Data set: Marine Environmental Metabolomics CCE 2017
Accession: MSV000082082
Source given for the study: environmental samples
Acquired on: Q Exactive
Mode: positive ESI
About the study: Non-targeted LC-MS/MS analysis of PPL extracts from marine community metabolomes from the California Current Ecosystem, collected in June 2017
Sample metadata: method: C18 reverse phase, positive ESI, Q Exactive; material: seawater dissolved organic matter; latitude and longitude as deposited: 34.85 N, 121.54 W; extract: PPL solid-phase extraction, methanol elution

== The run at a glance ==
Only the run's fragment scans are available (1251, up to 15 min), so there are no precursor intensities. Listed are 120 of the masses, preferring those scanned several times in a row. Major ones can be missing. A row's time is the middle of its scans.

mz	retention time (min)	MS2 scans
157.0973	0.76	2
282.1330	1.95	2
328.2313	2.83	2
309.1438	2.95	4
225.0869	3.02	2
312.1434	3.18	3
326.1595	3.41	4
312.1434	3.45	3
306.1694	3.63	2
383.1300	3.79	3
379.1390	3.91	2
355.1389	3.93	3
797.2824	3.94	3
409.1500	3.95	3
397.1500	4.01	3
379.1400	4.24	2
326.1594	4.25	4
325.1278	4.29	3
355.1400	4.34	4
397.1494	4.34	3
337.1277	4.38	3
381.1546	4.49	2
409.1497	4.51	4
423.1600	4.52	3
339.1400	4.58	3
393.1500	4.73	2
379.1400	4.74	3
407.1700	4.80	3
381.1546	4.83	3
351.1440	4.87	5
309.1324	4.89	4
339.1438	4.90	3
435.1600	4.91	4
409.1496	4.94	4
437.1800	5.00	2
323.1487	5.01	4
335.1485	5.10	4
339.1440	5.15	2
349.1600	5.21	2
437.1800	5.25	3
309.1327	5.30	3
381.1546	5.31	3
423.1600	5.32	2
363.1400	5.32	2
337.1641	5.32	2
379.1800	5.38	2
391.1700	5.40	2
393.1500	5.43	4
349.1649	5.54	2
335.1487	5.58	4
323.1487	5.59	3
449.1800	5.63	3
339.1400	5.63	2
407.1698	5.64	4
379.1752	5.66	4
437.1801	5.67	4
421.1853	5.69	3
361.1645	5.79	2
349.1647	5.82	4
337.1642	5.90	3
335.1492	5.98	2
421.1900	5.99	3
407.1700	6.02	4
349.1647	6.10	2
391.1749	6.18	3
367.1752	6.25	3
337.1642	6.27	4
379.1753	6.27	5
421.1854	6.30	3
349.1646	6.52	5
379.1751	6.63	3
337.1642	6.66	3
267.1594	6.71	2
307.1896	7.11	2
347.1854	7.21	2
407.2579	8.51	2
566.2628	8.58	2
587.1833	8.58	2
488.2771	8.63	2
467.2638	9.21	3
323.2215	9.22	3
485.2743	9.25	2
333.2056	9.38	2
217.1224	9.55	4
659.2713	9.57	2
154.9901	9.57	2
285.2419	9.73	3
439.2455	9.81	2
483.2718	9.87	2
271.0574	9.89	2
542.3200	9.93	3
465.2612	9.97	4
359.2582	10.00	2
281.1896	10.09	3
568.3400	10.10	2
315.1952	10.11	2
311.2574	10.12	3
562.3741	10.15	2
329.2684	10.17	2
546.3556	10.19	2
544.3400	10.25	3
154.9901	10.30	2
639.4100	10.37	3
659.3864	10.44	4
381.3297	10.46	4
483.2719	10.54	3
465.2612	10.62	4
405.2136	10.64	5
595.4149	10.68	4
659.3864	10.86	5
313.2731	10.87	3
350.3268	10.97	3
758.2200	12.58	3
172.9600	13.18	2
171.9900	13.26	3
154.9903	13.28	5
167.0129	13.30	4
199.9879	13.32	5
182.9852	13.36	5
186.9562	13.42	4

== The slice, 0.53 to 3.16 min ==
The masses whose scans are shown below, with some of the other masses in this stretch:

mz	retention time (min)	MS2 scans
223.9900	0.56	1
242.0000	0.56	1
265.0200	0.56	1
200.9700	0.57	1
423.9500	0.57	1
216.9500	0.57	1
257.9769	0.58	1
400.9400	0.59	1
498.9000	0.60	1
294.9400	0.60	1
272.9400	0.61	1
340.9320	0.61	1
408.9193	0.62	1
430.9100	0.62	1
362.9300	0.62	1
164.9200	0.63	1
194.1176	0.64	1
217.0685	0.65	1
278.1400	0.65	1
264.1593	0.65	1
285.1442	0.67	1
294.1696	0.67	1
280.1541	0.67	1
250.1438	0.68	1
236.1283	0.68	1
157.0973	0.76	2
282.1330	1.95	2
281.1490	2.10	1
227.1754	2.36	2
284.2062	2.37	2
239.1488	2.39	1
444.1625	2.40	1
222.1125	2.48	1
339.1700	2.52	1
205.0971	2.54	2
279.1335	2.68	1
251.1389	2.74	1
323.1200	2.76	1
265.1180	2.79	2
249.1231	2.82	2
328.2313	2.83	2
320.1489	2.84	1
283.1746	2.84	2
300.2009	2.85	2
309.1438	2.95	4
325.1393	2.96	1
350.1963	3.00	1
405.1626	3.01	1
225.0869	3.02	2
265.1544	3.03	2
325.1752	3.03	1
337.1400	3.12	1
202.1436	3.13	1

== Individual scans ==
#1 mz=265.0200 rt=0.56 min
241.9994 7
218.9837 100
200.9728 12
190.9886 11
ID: Likely inorganic or metal-containing ion. Confidence 0.80.

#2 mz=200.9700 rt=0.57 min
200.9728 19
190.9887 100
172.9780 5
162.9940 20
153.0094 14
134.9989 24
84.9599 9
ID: Likely inorganic or metal-containing ion. A better scan would help confirm this. Confidence 0.78.

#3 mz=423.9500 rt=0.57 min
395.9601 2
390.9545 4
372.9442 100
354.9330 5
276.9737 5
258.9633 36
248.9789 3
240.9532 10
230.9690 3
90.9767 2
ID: Likely inorganic or metal-containing ion. Confidence 0.80.

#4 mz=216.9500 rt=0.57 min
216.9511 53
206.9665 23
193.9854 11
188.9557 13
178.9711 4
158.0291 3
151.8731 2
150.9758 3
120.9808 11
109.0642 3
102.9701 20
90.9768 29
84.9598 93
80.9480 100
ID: Likely inorganic or metal-containing ion. Confidence 0.80.

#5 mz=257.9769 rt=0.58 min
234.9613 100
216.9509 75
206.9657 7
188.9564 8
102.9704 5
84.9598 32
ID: Likely inorganic or metal-containing ion. Confidence 0.80.

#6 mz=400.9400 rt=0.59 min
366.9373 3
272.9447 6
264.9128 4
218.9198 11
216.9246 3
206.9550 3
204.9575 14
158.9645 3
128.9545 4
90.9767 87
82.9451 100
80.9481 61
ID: Likely inorganic or metal-containing ion. Confidence 0.80.

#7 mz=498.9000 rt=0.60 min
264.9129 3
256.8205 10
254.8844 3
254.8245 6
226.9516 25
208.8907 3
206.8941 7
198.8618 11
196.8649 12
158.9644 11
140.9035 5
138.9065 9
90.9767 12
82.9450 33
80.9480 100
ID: Likely salt cluster ion. Confidence 0.80.

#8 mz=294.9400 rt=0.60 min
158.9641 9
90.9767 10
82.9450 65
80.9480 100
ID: Likely salt cluster ion. Confidence 0.80.

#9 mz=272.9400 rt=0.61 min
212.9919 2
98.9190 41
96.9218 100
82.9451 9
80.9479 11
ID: Likely inorganic or metal-containing ion. Confidence 0.80.

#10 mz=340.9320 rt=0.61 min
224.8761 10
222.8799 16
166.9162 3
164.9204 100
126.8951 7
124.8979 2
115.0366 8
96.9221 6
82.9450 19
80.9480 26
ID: Likely inorganic or metal-containing ion. Confidence 0.80.

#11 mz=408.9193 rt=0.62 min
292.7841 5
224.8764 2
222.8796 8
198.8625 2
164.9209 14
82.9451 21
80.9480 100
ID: Likely inorganic or metal-containing ion. Confidence 0.80.

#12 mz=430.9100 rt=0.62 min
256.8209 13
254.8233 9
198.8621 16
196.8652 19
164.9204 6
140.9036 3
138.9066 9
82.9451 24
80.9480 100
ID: Likely salt cluster ion. Confidence 0.80.

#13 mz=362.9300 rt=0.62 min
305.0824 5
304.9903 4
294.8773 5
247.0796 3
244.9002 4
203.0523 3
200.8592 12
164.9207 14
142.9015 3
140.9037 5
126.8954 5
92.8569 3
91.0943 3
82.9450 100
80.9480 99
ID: Likely salt cluster ion. Confidence 0.80.

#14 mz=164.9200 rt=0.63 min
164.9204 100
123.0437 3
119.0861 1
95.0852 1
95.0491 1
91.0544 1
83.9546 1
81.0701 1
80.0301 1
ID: No confident match or formula.

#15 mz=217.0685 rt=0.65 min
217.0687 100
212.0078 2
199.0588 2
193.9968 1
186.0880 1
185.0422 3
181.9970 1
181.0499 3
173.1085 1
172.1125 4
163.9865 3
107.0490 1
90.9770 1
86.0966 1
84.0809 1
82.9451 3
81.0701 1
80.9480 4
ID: Likely inorganic or metal-containing ion. A better scan would help confirm this. Confidence 0.78.

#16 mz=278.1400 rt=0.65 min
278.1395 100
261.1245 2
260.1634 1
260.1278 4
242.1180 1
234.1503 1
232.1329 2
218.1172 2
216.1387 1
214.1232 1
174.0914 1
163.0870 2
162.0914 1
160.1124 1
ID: Neutral losses: 2 H2O to 242.1180, CO2 to 234.1503, CH2O2 + H2O to 214.1232. Ion formula probably C15H20NO4+. Confidence 0.80.

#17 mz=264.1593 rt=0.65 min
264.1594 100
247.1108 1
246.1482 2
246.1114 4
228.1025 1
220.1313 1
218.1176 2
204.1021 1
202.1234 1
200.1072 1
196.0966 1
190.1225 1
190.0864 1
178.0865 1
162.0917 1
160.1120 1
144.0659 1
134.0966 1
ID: Neutral losses: H2O to 246.1482, C2H6O to 218.1176, C5H8 to 196.0966. Fragments: 246.1482 C15H20NO2+, 218.1176 C13H16NO2+, 160.1120 C11H14N+, 144.0659 C6H10NO3+. The ion is C15H22NO3+. Confidence 0.95.

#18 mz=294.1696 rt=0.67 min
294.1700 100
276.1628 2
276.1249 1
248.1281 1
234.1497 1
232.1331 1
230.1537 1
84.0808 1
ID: Neutral losses: C2H6O to 248.1281, C2H4O2 to 234.1497, CH2O2 + H2O to 230.1537. Ion formula probably C16H24NO4+. Confidence 0.74.

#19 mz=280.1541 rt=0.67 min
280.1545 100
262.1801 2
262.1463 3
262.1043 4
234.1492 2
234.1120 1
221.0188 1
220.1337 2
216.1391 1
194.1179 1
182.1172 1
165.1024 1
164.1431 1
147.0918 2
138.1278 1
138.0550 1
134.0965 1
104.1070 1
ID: Neutral losses: CH2O2 to 234.1492, C2H6O to 234.1120, C2H4O2 to 220.1337, CH2O2 + H2O to 216.1391. Assigned ions: 234.1492 C14H20NO2+, 220.1337 C13H18NO2+. The ion is C15H22NO4+.

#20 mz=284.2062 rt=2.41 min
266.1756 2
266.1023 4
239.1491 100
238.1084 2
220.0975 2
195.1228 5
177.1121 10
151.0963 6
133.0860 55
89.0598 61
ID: Neutral losses: C2H7N to 239.1491. Assigned ions: 239.1491 C10H23O6+, 195.1228 C8H19O5+, 151.0963 C6H15O4+, 89.0598 C4H9O2+. [M+NH4]+ of C12H26O6; best candidate, uncertain: 3,6,9,12,15-Pentaoxaheptadecan-1-ol, CCOCCOCCOCCOCCOCCO. Confidence 0.54. Class: Organooxygen compounds.
Possible structures for C12H26O6 [M+NH4]+ (probability):
  3,6,9,12,15-Pentaoxaheptadecan-1-ol, CCOCCOCCOCCOCCOCCO (54%)
  something else (46%)

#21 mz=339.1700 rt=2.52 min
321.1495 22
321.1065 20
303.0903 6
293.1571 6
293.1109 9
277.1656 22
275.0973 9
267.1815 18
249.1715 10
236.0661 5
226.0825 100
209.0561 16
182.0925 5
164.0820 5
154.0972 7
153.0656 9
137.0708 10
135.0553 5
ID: Low-mass fragments fit 154.0972 C7H12N3O+, 153.0656 C7H9N2O2+, 137.0708 C7H9N2O+.

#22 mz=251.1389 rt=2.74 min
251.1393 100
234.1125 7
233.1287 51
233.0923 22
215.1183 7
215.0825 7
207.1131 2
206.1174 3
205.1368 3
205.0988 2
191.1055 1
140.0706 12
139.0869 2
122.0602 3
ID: Neutral losses: NH3 to 234.1125, H2O to 233.1287, 2 H2O to 215.1183. Ion C13H19N2O3+, likely [M+H]+ of C13H18N2O3; structure open. Confidence 0.77.

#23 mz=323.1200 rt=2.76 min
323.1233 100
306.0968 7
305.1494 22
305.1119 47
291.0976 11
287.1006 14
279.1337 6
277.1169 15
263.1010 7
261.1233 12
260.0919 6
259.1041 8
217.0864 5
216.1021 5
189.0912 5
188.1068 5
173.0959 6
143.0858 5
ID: Neutral losses: CH2O2 + H2O to 259.1041. Low-mass fragments fit 143.0858 C11H11+.

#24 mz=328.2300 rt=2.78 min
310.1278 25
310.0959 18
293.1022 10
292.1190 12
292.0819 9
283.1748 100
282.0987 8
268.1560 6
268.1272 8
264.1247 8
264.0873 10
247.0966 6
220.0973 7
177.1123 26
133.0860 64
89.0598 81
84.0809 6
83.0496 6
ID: Low-mass fragments fit 89.0598 C4H9O2+, 84.0809 C5H10N+, 83.0496 C5H7O+.

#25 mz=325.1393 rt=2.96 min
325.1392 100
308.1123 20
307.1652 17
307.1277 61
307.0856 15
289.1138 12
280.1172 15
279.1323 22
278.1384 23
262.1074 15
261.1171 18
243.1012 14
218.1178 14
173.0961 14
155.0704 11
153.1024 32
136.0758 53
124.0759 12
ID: Neutral losses: NH3 to 308.1123, CH3NO to 280.1172. The ion is C15H21N2O6+. Confidence 0.99.

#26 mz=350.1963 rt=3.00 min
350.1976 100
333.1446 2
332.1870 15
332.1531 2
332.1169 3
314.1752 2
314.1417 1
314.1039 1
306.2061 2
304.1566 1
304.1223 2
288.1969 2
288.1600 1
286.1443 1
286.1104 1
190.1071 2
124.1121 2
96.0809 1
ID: Neutral losses: H2O to 332.1870, 2 H2O to 314.1752, CO2 to 306.2061. Ion formula probably C19H28NO5+. This ion alone may not settle the call. Confidence 0.57.

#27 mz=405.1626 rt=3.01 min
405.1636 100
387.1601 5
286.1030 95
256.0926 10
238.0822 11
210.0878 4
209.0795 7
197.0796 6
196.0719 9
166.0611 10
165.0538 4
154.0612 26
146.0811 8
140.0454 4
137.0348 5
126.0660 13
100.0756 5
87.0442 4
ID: Low-mass fragments fit 154.0612 C6H8N3O2+, 146.0811 C6H12NO3+, 126.0660 C5H8N3O+, 100.0756 C5H10NO+.

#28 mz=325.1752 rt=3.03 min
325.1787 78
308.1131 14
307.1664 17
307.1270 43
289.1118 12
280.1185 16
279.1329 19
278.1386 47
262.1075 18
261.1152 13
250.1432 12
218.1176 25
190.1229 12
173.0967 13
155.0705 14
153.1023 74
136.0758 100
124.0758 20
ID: Neutral losses: C2H7N to 280.1185, C2H6O to 279.1329, C2H5NO2 to 250.1432. Low-mass fragments fit 155.0705 C8H11O3+, 153.1023 C8H13N2O+, 136.0758 C8H10NO+, 124.0758 C7H10NO+. Formula candidates: C16H25N2O5+, score 0.81. Top candidate: [M+H]+ of C16H24N2O5.

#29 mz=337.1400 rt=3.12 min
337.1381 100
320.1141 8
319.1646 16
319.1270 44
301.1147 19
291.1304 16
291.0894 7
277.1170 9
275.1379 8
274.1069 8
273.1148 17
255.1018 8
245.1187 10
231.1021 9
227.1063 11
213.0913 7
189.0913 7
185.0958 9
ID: Neutral losses: NH3 to 320.1141. Ion formula probably C16H21N2O6+. Confidence 0.90.

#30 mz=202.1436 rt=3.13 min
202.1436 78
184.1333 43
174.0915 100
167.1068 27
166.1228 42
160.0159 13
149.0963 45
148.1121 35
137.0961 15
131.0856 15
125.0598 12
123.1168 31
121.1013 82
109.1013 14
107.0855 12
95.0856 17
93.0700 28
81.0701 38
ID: Neutral losses: H2O to 184.1333, H2O + NH3 to 167.1068, 2 H2O to 166.1228, 3 H2O to 148.1121. Ion C10H20NO3+, likely [M+H]+ of C10H19NO3; structure open. Confidence 0.92.

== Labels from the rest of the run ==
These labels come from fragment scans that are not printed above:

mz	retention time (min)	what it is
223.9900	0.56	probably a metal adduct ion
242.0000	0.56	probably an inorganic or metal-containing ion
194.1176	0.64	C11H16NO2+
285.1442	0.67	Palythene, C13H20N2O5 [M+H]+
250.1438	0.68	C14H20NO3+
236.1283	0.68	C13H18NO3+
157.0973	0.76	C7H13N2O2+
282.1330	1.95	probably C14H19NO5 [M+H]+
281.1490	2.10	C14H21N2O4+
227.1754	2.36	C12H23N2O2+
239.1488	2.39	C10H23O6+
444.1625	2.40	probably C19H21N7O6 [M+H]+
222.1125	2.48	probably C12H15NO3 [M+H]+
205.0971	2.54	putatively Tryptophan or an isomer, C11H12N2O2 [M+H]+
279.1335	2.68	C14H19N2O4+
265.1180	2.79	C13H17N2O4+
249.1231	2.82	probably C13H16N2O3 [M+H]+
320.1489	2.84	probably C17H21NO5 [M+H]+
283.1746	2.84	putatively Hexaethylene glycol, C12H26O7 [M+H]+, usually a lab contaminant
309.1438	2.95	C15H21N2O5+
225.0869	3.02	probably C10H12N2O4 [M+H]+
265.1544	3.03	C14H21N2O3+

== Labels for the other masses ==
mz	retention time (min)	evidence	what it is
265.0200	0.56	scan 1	probably an inorganic or metal-containing ion
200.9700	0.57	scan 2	probably an inorganic or metal-containing ion
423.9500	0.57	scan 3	probably an inorganic or metal-containing ion
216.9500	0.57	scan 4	probably an inorganic or metal-containing ion
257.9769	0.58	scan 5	probably an inorganic or metal-containing ion
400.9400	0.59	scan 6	probably an inorganic or metal-containing ion
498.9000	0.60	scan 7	probably a salt cluster ion
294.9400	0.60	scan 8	probably a salt cluster ion
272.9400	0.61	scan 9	probably an inorganic or metal-containing ion
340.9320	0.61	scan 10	probably an inorganic or metal-containing ion
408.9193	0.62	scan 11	probably an inorganic or metal-containing ion
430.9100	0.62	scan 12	probably a salt cluster ion
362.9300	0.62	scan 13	probably a salt cluster ion
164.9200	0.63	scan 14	no label
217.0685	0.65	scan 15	probably an inorganic or metal-containing ion
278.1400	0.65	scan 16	tentatively C15H20NO4+
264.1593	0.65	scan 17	C15H22NO3+
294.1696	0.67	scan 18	tentatively C16H24NO4+
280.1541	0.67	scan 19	probably C15H22NO4+
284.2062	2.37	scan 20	tentatively 3,6,9,12,15-Pentaoxaheptadecan-1-ol, C12H26O6 [M+NH4]+, usually a lab contaminant
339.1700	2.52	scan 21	no label
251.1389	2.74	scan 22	probably C13H18N2O3 [M+H]+
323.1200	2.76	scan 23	no label
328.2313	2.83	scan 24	no label
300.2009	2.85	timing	probably [M+NH4]+ of the molecule that gives 283.1746 (putatively Hexaethylene glycol), usually a lab contaminant
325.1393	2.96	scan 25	C15H21N2O6+
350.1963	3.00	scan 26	tentatively C19H28NO5+
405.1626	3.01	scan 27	no label
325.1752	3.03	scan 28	no label
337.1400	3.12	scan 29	tentatively C16H21N2O6+
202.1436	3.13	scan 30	probably C10H19NO3 [M+H]+

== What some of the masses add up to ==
- At 2.84 min, 2 masses probably come from one molecule, putatively Hexaethylene glycol (C12H26O7), usually a lab contaminant: 283.1746 [M+H]+ and 300.2009 [M+NH4]+.